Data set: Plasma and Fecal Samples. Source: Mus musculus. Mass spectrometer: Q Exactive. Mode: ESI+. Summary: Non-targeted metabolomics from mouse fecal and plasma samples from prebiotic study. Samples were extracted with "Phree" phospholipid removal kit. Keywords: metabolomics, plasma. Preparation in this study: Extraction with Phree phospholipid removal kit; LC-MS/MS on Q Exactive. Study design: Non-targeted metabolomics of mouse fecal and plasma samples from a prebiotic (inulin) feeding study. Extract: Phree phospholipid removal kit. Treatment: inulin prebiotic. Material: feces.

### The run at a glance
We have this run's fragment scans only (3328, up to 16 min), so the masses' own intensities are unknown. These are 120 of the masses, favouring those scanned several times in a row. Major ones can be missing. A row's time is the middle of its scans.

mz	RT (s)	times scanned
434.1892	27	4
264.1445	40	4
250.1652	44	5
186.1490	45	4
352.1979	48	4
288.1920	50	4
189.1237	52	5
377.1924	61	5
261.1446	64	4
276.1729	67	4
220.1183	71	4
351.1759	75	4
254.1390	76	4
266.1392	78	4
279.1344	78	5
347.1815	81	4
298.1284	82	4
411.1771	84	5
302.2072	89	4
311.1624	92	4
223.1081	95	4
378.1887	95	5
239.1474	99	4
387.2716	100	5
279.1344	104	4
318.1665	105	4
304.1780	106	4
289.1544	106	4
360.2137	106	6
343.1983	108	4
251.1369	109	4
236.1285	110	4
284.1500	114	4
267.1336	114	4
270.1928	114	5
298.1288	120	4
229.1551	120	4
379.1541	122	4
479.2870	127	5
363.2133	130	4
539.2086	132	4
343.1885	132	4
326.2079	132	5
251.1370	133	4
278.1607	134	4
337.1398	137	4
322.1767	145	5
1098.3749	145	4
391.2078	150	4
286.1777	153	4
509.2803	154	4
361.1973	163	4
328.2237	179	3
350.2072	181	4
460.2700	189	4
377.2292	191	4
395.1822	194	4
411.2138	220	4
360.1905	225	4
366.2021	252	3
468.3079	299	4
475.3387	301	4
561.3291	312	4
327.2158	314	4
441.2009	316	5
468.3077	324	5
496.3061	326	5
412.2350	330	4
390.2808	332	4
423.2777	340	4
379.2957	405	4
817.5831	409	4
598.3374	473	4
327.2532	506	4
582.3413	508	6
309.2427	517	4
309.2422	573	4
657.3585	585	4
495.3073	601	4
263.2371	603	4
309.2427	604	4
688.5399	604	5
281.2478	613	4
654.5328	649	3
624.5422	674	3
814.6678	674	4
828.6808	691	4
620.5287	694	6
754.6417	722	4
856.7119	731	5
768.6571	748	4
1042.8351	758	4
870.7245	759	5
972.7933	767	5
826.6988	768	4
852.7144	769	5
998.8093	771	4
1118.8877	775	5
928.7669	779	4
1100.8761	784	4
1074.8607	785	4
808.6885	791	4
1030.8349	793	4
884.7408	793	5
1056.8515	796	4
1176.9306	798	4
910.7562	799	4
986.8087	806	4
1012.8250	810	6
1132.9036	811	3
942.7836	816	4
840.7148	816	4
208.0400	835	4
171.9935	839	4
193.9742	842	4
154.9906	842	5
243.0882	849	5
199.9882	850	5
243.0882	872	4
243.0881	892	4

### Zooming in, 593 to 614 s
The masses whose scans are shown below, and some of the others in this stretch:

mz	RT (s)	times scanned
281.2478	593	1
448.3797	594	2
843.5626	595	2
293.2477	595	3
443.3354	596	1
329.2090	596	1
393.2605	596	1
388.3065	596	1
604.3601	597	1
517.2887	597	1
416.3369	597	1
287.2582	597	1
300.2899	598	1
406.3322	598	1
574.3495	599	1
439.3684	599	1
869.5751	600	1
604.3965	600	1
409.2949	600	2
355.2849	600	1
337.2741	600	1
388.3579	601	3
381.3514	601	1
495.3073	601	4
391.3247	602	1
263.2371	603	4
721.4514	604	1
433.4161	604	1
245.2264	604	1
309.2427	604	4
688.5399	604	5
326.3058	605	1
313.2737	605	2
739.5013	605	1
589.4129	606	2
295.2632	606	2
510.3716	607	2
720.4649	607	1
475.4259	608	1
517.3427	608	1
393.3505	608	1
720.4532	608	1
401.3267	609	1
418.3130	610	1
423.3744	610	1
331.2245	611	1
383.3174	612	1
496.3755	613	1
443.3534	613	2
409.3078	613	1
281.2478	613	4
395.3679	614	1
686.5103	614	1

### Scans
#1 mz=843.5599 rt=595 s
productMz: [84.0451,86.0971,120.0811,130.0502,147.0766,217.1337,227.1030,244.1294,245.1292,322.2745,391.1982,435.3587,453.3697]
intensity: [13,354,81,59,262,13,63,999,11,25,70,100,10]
Best ion formula, uncertain: C45H75N6O9+. (p = 0.79). Class: Polypeptides.
Peak formulas, by exact mass:
86.0971: C5H12N+
120.0811: C8H10N+
130.0502: C5H8NO3+
147.0766: C5H11N2O3+
227.1030: C10H15N2O4+
244.1294: C10H18N3O4+
435.3587: C26H47N2O3+

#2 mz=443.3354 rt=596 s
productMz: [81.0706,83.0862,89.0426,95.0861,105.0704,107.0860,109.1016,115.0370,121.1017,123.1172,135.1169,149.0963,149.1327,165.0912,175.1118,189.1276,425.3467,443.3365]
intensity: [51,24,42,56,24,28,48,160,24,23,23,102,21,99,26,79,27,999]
Fragments with one fitting formula: 149.1327 C11H17+, 149.0963 C10H13O+, 135.1169 C10H15+, 123.1172 C9H15+, 121.1017 C9H13+, 109.1016 C8H13+, 107.0860 C8H11+, 105.0704 C8H9+, 95.0861 C7H11+, 83.0862 C6H11+, 81.0706 C6H9+. No confident formula. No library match.

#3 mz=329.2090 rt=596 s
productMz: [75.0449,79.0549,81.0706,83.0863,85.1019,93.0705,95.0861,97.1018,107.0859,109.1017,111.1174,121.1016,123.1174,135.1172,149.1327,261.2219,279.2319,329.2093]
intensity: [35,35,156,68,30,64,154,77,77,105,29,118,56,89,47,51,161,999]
The ion is C19H30NaO3+. This ion alone may not settle the call. (p = 0.93).
Peak formulas, by exact mass:
75.0449: C3H7O2+
79.0549: C6H7+
81.0706: C6H9+
83.0863: C6H11+
85.1019: C6H13+
93.0705: C7H9+
95.0861: C7H11+
97.1018: C7H13+
107.0859: C8H11+
109.1017: C8H13+
111.1174: C8H15+
121.1016: C9H13+
123.1174: C9H15+
135.1172: C10H15+ loss of C9H15NaO3
149.1327: C11H17+ loss of C8H13NaO3
261.2219: C18H29O+ loss of CHNaO2
329.2093: C19H30NaO3+ precursor

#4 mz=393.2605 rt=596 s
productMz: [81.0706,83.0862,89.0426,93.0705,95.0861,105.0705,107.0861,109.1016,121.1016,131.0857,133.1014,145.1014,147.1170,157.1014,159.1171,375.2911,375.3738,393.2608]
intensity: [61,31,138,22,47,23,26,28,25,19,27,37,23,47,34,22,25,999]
C21H38NaO5+; most likely C21H38O5 as [M+Na]+. No structure assigned. This ion alone may not settle the call. (p = 0.82).
Peak formulas, by exact mass:
81.0706: C6H9+
83.0862: C6H11+
93.0705: C7H9+
95.0861: C7H11+
105.0705: C8H9+
107.0861: C8H11+
109.1016: C8H13+
121.1016: C9H13+
131.0857: C10H11+
133.1014: C10H13+
145.1014: C11H13+
147.1170: C11H15+
157.1014: C12H13+
159.1171: C12H15+
393.2608: C21H38NaO5+ precursor

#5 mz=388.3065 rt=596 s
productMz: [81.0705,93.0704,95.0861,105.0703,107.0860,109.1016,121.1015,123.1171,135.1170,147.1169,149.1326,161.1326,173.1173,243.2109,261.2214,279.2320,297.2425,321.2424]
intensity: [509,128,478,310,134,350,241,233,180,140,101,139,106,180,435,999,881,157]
Elutes with scan 4, and together they fit one molecule, C21H38O5, as [M+Na]+ there and [M+NH4]+ here. So this ion is probably C21H42NO5+.
Possible structures for C21H38O5 [M+NH4]+ (probability):
CCCCCCC(CC1OC1CCCCCCCC(=O)OC)OC(C)=O: 0.13
none of these: 0.87
Peak formulas, by exact mass:
81.0705: C6H9+
93.0704: C7H9+
95.0861: C7H11+
105.0703: C8H9+
107.0860: C8H11+
109.1016: C8H13+
121.1015: C9H13+
123.1171: C9H15+
135.1170: C10H15+
147.1169: C11H15+
149.1326: C11H17+
161.1326: C12H17+
173.1173: C9H17O3+
243.2109: C18H27+
261.2214: C18H29O+
279.2320: C18H31O2+
297.2425: C18H33O3+ loss of C3H9NO2
321.2424: C20H33O3+

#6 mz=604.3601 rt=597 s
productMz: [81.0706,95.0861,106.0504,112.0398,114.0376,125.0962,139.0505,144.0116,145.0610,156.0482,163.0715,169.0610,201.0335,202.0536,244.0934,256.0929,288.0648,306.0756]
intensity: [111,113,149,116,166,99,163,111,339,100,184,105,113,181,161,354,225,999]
Fragments with one fitting formula: 169.0610 C7H9N2O3+, 145.0610 C5H9N2O3+, 139.0505 C6H7N2O2+, 112.0398 C5H6NO2+, 106.0504 C3H8NO3+, 95.0861 C7H11+, 81.0706 C6H9+. No confident formula. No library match.

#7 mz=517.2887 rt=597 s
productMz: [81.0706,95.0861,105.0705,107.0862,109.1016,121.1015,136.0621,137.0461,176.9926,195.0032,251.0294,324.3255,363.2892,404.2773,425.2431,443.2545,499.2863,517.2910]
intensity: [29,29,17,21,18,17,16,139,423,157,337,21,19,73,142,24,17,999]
A weak lead: LPG O-18:2, C24H47O8P, [M+Na]+. (p = 0.63).
Peak formulas, by exact mass:
81.0706: C6H9+
95.0861: C7H11+
107.0862: C8H11+
109.1016: C8H13+
121.1015: C9H13+
176.9926: C3H7NaO5P+
195.0032: C3H9NaO6P+
251.0294: C6H13NaO7P+
425.2431: C21H39NaO5P+ loss of C3H8O3
443.2545: C21H41NaO6P+ loss of C3H6O2
517.2910: C24H47NaO8P+ precursor

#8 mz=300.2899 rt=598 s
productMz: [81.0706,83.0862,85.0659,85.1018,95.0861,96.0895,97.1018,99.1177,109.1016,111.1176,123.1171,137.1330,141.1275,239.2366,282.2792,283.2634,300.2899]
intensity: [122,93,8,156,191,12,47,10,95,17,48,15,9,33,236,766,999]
Likely Palmitoylethanolamide, CCCCCCCCCCCCCCCC(=O)NCCO or a close isomer (C18H37NO2, [M+H]+). (p = 0.76). Class: Organonitrogen compounds.
Peak formulas, by exact mass:
81.0706: C6H9+
83.0862: C6H11+
85.1018: C6H13+
95.0861: C7H11+
97.1018: C7H13+
109.1016: C8H13+
123.1171: C9H15+
239.2366: C16H31O+ loss of C2H7NO
282.2792: C18H36NO+ loss of H2O
283.2634: C18H35O2+ loss of NH3
300.2899: C18H38NO2+ precursor

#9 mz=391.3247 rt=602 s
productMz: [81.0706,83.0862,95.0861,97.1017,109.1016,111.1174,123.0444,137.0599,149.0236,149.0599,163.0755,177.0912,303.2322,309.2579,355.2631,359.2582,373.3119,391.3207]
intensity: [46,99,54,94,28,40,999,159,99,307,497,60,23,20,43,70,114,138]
Fragments with one fitting formula: 123.0444 C7H7O2+, 97.1017 C7H13+, 95.0861 C7H11+, 83.0862 C6H11+. Ranked ion formulas (unconfirmed): C22H47O3S+, score 0.44. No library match.

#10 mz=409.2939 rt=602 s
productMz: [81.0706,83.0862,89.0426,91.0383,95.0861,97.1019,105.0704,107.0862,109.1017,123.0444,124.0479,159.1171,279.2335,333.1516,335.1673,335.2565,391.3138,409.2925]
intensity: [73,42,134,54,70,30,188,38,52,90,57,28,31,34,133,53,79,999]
Fragments with one fitting formula: 159.1171 C12H15+, 123.0444 C7H7O2+, 109.1017 C8H13+, 107.0862 C8H11+, 105.0704 C8H9+, 97.1019 C7H13+, 95.0861 C7H11+, 83.0862 C6H11+, 81.0706 C6H9+. No confident formula. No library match.

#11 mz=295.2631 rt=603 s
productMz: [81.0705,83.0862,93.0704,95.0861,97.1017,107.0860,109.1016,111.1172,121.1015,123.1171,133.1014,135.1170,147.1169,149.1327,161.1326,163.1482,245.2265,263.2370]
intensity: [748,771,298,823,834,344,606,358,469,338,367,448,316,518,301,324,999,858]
C19H35O2+; most likely C19H34O2 as [M+H]+. No structure assigned. (p = 0.83).
Peak formulas, by exact mass:
81.0705: C6H9+
83.0862: C6H11+
93.0704: C7H9+
95.0861: C7H11+
97.1017: C7H13+ loss of C12H22O2
107.0860: C8H11+ loss of C11H24O2
109.1016: C8H13+ loss of C11H22O2
111.1172: C8H15+ loss of C11H20O2
121.1015: C9H13+ loss of C10H22O2
123.1171: C9H15+ loss of C10H20O2
133.1014: C10H13+
135.1170: C10H15+ loss of C9H20O2
147.1169: C11H15+
149.1327: C11H17+ loss of C8H18O2
161.1326: C12H17+
163.1482: C12H19+ loss of C7H16O2
245.2265: C18H29+
263.2370: C18H31O+ loss of CH4O

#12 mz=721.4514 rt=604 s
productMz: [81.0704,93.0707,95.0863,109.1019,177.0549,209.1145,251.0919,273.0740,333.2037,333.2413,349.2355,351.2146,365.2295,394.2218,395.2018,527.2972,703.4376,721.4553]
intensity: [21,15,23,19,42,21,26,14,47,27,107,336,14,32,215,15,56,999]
Fragments with one fitting formula: 109.1019 C8H13+, 95.0863 C7H11+, 81.0704 C6H9+. No confident formula. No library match.

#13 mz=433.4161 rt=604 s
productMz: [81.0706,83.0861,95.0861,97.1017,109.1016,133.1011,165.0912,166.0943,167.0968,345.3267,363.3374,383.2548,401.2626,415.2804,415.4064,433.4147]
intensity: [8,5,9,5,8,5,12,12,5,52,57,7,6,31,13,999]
Best ion formula, uncertain: C28H53N2O+. (p = 0.76).
Peak formulas, by exact mass:
81.0706: C6H9+
83.0861: C6H11+
95.0861: C7H11+
97.1017: C7H13+
109.1016: C8H13+
133.1011: C10H13+
345.3267: C23H41N2+ loss of C5H12O
363.3374: C23H43N2O+ loss of C5H10
415.4064: C28H51N2+ loss of H2O
433.4147: C28H53N2O+ precursor

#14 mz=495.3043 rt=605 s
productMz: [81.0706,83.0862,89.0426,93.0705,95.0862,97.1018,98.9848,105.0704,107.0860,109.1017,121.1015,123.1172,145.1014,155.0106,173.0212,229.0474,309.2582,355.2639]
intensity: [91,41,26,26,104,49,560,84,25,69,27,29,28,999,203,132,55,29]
Comes out with scan 7, and the two masses fit one molecule, C24H47O8P, as [M+Na]+ there and [M+H]+ here. Going by this scan only: Fragments with one fitting formula: 109.1017 C8H13+, 105.0704 C8H9+, 95.0862 C7H11+, 81.0706 C6H9+. No confident formula. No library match.

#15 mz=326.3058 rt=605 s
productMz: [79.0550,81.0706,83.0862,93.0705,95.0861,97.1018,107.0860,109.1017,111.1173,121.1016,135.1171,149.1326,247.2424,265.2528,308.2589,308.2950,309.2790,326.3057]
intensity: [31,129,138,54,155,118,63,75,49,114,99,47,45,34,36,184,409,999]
A weak lead: NAE 18:1, C20H39NO2, [M+H]+. (p = 0.53).
Peak formulas, by exact mass:
79.0550: C6H7+
81.0706: C6H9+
83.0862: C6H11+
93.0705: C7H9+
95.0861: C7H11+
97.1018: C7H13+
107.0860: C8H11+
109.1017: C8H13+
111.1173: C8H15+
121.1016: C9H13+
135.1171: C10H15+
149.1326: C11H17+
247.2424: C18H31+
265.2528: C18H33O+ loss of C2H7NO
308.2950: C20H38NO+ loss of H2O
309.2790: C20H37O2+ loss of NH3
326.3057: C20H40NO2+ precursor

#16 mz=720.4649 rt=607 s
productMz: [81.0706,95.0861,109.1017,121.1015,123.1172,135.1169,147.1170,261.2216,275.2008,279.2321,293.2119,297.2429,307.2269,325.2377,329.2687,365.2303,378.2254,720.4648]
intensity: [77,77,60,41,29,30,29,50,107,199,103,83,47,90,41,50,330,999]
Fragments with one fitting formula: 147.1170 C11H15+, 135.1169 C10H15+, 123.1172 C9H15+, 121.1015 C9H13+, 109.1017 C8H13+, 95.0861 C7H11+, 81.0706 C6H9+. Ranked ion formulas (unconfirmed): C38H67NNaO10+, score 0.13. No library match.

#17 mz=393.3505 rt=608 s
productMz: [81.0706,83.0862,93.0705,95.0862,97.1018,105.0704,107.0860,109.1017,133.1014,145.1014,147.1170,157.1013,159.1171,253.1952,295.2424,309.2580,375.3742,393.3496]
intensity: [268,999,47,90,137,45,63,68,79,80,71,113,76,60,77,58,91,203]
Best ion formula, uncertain: C29H45+. (p = 0.83).
Possible structures (probability):
7alpha-Hydroxystigmasterol, CCC(C=CC(C)C1CCC2C3C(O)C=C4CC(O)CCC4(C)C3CCC12C)C(C)C as [M+H-2H2O]+: 0.08
CCC(C=CC(C)C1CCC2C3C=CC4=CC=CCC4(C)C3CCC12C)C(C)C as [M+H]+: 0.05
CCC(C=CC(C)C1CCC2C3CC=C4CC(O)CC(O)C4(C)C3CCC12C)C(C)C as [M+H-2H2O]+: 0.05
none of these: 0.82
Peak formulas, by exact mass:
81.0706: C6H9+
83.0862: C6H11+
93.0705: C7H9+
95.0862: C7H11+
97.1018: C7H13+
105.0704: C8H9+
107.0860: C8H11+
109.1017: C8H13+
133.1014: C10H13+
145.1014: C11H13+
147.1170: C11H15+
157.1013: C12H13+
159.1171: C12H15+
253.1952: C19H25+ loss of C10H20
295.2424: C22H31+ loss of C7H14
309.2580: C23H33+ loss of C6H12
393.3496: C29H45+ precursor

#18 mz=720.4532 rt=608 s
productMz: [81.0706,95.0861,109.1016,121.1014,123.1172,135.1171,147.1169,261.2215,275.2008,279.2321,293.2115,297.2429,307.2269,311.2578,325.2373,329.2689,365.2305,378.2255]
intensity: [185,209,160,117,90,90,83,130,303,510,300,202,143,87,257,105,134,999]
Ranked ion formulas (unconfirmed): C36H66NO13+, score 0.54. Top candidate: [M+NH4]+ of C36H62O13. If C36H66NO13+: fragments: 329.2689 C19H37O4+, 325.2373 C19H33O4+, 311.2578 C19H35O3+, 307.2269 C19H31O3+, 297.2429 C18H33O3+, 293.2115 C18H29O3+, 279.2321 C18H31O2+, 275.2008 C18H27O2+, 261.2215 C18H29O+, 147.1169 C11H15+, 135.1171 C10H15+, 123.1172 C9H15+, 121.1014 C9H13+, 109.1016 C8H13+, 95.0861 C7H11+, 81.0706 C6H9+. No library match.

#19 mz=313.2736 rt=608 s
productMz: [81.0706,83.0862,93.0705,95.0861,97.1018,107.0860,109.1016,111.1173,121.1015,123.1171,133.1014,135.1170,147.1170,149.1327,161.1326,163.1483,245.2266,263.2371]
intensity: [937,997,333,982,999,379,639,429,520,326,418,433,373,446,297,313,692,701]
The ion is C19H37O3+. (p = 0.99). Class: Fatty Acyls.
Possible structures for C19H36O3 [M+H]+ (probability):
CCCCCCCCC1OC1CCCCCCCC(=O)OC: 0.14
none of these: 0.86
Peak formulas, by exact mass:
81.0706: C6H9+
83.0862: C6H11+
93.0705: C7H9+
95.0861: C7H11+
97.1018: C7H13+
107.0860: C8H11+
109.1016: C8H13+
111.1173: C8H15+
121.1015: C9H13+
123.1171: C9H15+ loss of C10H22O3
133.1014: C10H13+
135.1170: C10H15+
147.1170: C11H15+
149.1327: C11H17+
161.1326: C12H17+
163.1483: C12H19+
245.2266: C18H29+
263.2371: C18H31O+

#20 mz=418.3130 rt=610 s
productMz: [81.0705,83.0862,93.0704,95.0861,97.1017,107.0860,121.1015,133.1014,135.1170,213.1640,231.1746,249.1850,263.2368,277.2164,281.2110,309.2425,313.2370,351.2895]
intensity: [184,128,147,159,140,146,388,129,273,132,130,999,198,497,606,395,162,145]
Fragments with one fitting formula: 135.1170 C10H15+, 133.1014 C10H13+, 121.1015 C9H13+, 107.0860 C8H11+, 97.1017 C7H13+, 95.0861 C7H11+, 93.0704 C7H9+, 83.0862 C6H11+, 81.0705 C6H9+. No confident formula. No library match.

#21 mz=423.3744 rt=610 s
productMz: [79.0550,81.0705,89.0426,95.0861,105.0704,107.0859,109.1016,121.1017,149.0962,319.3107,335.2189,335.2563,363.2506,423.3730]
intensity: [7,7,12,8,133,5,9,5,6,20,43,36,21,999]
Fragments with one fitting formula: 109.1016 C8H13+, 105.0704 C8H9+, 95.0861 C7H11+, 81.0705 C6H9+, 79.0550 C6H7+. No confident formula. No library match.

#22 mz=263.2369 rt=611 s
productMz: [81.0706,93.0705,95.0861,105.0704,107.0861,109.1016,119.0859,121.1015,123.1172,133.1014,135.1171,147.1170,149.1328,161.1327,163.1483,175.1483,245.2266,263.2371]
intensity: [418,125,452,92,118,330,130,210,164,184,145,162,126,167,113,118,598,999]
The ion is C18H31O+. (p = 1.00). Class: Fatty Acyls.
Peak formulas, by exact mass:
81.0706: C6H9+ loss of C12H22O
93.0705: C7H9+ loss of C11H22O
95.0861: C7H11+ loss of C11H20O
105.0704: C8H9+ loss of C10H22O
107.0861: C8H11+ loss of C10H20O
109.1016: C8H13+ loss of C10H18O
119.0859: C9H11+ loss of C9H20O
121.1015: C9H13+ loss of C9H18O
123.1172: C9H15+ loss of C9H16O
133.1014: C10H13+ loss of C8H18O
135.1171: C10H15+ loss of C8H16O
147.1170: C11H15+ loss of C7H16O
149.1328: C11H17+ loss of C7H14O
161.1327: C12H17+ loss of C6H14O
163.1483: C12H19+ loss of C6H12O
175.1483: C13H19+ loss of C5H12O
245.2266: C18H29+ loss of H2O
263.2371: C18H31O+ precursor

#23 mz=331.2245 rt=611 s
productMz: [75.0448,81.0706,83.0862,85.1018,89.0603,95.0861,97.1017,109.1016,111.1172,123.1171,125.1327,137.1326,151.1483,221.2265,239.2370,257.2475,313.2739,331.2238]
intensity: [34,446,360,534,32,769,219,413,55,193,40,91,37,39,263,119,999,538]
The ion is C19H32NaO3+. This ion alone may not settle the call. (p = 0.96).
Peak formulas, by exact mass:
81.0706: C6H9+
83.0862: C6H11+
85.1018: C6H13+
95.0861: C7H11+
97.1017: C7H13+
109.1016: C8H13+
111.1172: C8H15+
123.1171: C9H15+
137.1326: C10H17+ loss of C9H15NaO3
239.2370: C16H31O+ loss of C3HNaO2
331.2238: C19H32NaO3+ precursor

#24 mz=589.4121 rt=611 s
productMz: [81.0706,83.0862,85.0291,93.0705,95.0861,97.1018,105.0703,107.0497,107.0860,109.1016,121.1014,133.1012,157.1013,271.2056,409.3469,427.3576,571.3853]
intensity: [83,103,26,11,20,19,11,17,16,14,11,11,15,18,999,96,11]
[M+H]+ of C35H56O7; a weak lead is CCC(C=CC(C)C1CCC2C3C(=O)C=C4CC(OC5OC(CO)C(O)C(O)C5O)CCC4(C)C3CCC12C)C(C)C or something close to it. (p = 0.51). Class: Steroids and steroid derivatives.
Possible structures for C35H56O7 [M+H]+ (probability):
CCC(C=CC(C)C1CCC2C3C(=O)C=C4CC(OC5OC(CO)C(O)C(O)C5O)CCC4(C)C3CCC12C)C(C)C: 0.40
COC12CC=C3C(=CCC4(C)C3CCC4C(C)C=CC(C)C(C)C)C1(C)CCC(OC1OC(CO)C(O)C(O)C1O)C2: 0.05
none of these: 0.55
Peak formulas, by exact mass:
81.0706: C6H9+
83.0862: C6H11+
409.3469: C29H45O+ loss of C6H12O6
427.3576: C29H47O2+ loss of C6H10O5

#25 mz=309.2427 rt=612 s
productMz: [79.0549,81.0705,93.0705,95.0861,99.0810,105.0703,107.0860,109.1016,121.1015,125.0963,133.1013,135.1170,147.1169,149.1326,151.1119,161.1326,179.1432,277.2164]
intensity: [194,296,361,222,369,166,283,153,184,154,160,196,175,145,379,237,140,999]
The ion is C19H33O3+. (p = 1.00).
Peak formulas, by exact mass:
79.0549: C6H7+
81.0705: C6H9+
93.0705: C7H9+
95.0861: C7H11+
99.0810: C6H11O+
105.0703: C8H9+
107.0860: C8H11+
109.1016: C8H13+
121.1015: C9H13+ loss of C10H20O3
125.0963: C8H13O+ loss of C11H20O2
133.1013: C10H13+ loss of C9H20O3
135.1170: C10H15+ loss of C9H18O3
147.1169: C11H15+ loss of C8H18O3
149.1326: C11H17+ loss of C8H16O3
151.1119: C10H15O+ loss of C9H18O2
161.1326: C12H17+ loss of C7H16O3
179.1432: C12H19O+ loss of C7H14O2
277.2164: C18H29O2+ loss of CH4O

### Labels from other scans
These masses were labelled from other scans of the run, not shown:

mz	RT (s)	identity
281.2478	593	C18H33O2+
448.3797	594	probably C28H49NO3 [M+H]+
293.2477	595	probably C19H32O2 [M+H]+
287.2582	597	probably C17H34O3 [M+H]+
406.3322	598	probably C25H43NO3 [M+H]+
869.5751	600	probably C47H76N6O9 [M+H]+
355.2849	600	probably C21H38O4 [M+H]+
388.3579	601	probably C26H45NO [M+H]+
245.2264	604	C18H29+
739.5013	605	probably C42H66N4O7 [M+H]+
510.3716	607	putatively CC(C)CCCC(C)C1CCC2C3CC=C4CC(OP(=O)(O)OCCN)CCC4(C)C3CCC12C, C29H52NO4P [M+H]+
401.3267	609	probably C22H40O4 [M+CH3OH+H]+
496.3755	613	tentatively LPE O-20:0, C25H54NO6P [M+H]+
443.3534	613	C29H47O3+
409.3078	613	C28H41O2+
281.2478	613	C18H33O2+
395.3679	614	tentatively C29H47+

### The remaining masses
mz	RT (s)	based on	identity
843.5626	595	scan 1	tentatively C45H75N6O9+
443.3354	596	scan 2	unknown
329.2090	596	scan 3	probably C19H30NaO3+
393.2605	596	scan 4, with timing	probably [M+Na]+ of the molecule that gives 388.3065 (C21H38O5)
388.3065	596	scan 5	probably C21H38O5 [M+NH4]+
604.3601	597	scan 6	unknown
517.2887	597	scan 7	tentatively LPG O-18:2, C24H47O8P [M+Na]+
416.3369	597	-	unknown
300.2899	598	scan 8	likely Palmitoylethanolamide or an isomer, C18H37NO2 [M+H]+
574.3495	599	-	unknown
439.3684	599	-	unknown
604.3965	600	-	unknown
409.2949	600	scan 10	unknown
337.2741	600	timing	probably [M+H-H2O]+ of the molecule that gives 355.2849 (C21H38O4)
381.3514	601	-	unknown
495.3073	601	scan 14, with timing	probably [M+H]+ of the molecule that gives 517.2887 (tentatively LPG O-18:2)
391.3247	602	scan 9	unknown
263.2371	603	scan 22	C18H31O+
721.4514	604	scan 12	unknown
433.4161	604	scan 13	tentatively C28H53N2O+
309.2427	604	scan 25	C19H33O3+
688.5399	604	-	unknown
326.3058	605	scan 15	tentatively NAE 18:1, C20H39NO2 [M+H]+
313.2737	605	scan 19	C19H37O3+
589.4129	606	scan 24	tentatively CCC(C=CC(C)C1CCC2C3C(=O)C=C4CC(OC5OC(CO)C(O)C(O)C5O)CCC4(C)C3CCC12C)C(C)C or an isomer, C35H56O7 [M+H]+
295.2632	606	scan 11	probably C19H34O2 [M+H]+
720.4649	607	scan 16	unknown
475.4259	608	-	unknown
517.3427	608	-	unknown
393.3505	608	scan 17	tentatively C29H45+
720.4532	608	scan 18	unknown
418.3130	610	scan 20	unknown
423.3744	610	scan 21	unknown
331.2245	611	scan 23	probably C19H32NaO3+
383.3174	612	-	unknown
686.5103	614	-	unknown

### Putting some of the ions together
- At 596 s, 2 masses probably come from one molecule, C21H38O5: 388.3065 [M+NH4]+ and 393.2605 [M+Na]+.
- At 597 s, 2 masses probably come from one molecule, tentatively LPG O-18:2 (C24H47O8P): 517.2887 [M+Na]+ and 495.3073 [M+H]+.
- At 600 s, 2 masses probably come from one molecule, C21H38O4: 355.2849 [M+H]+ and 337.2741 [M+H-H2O]+.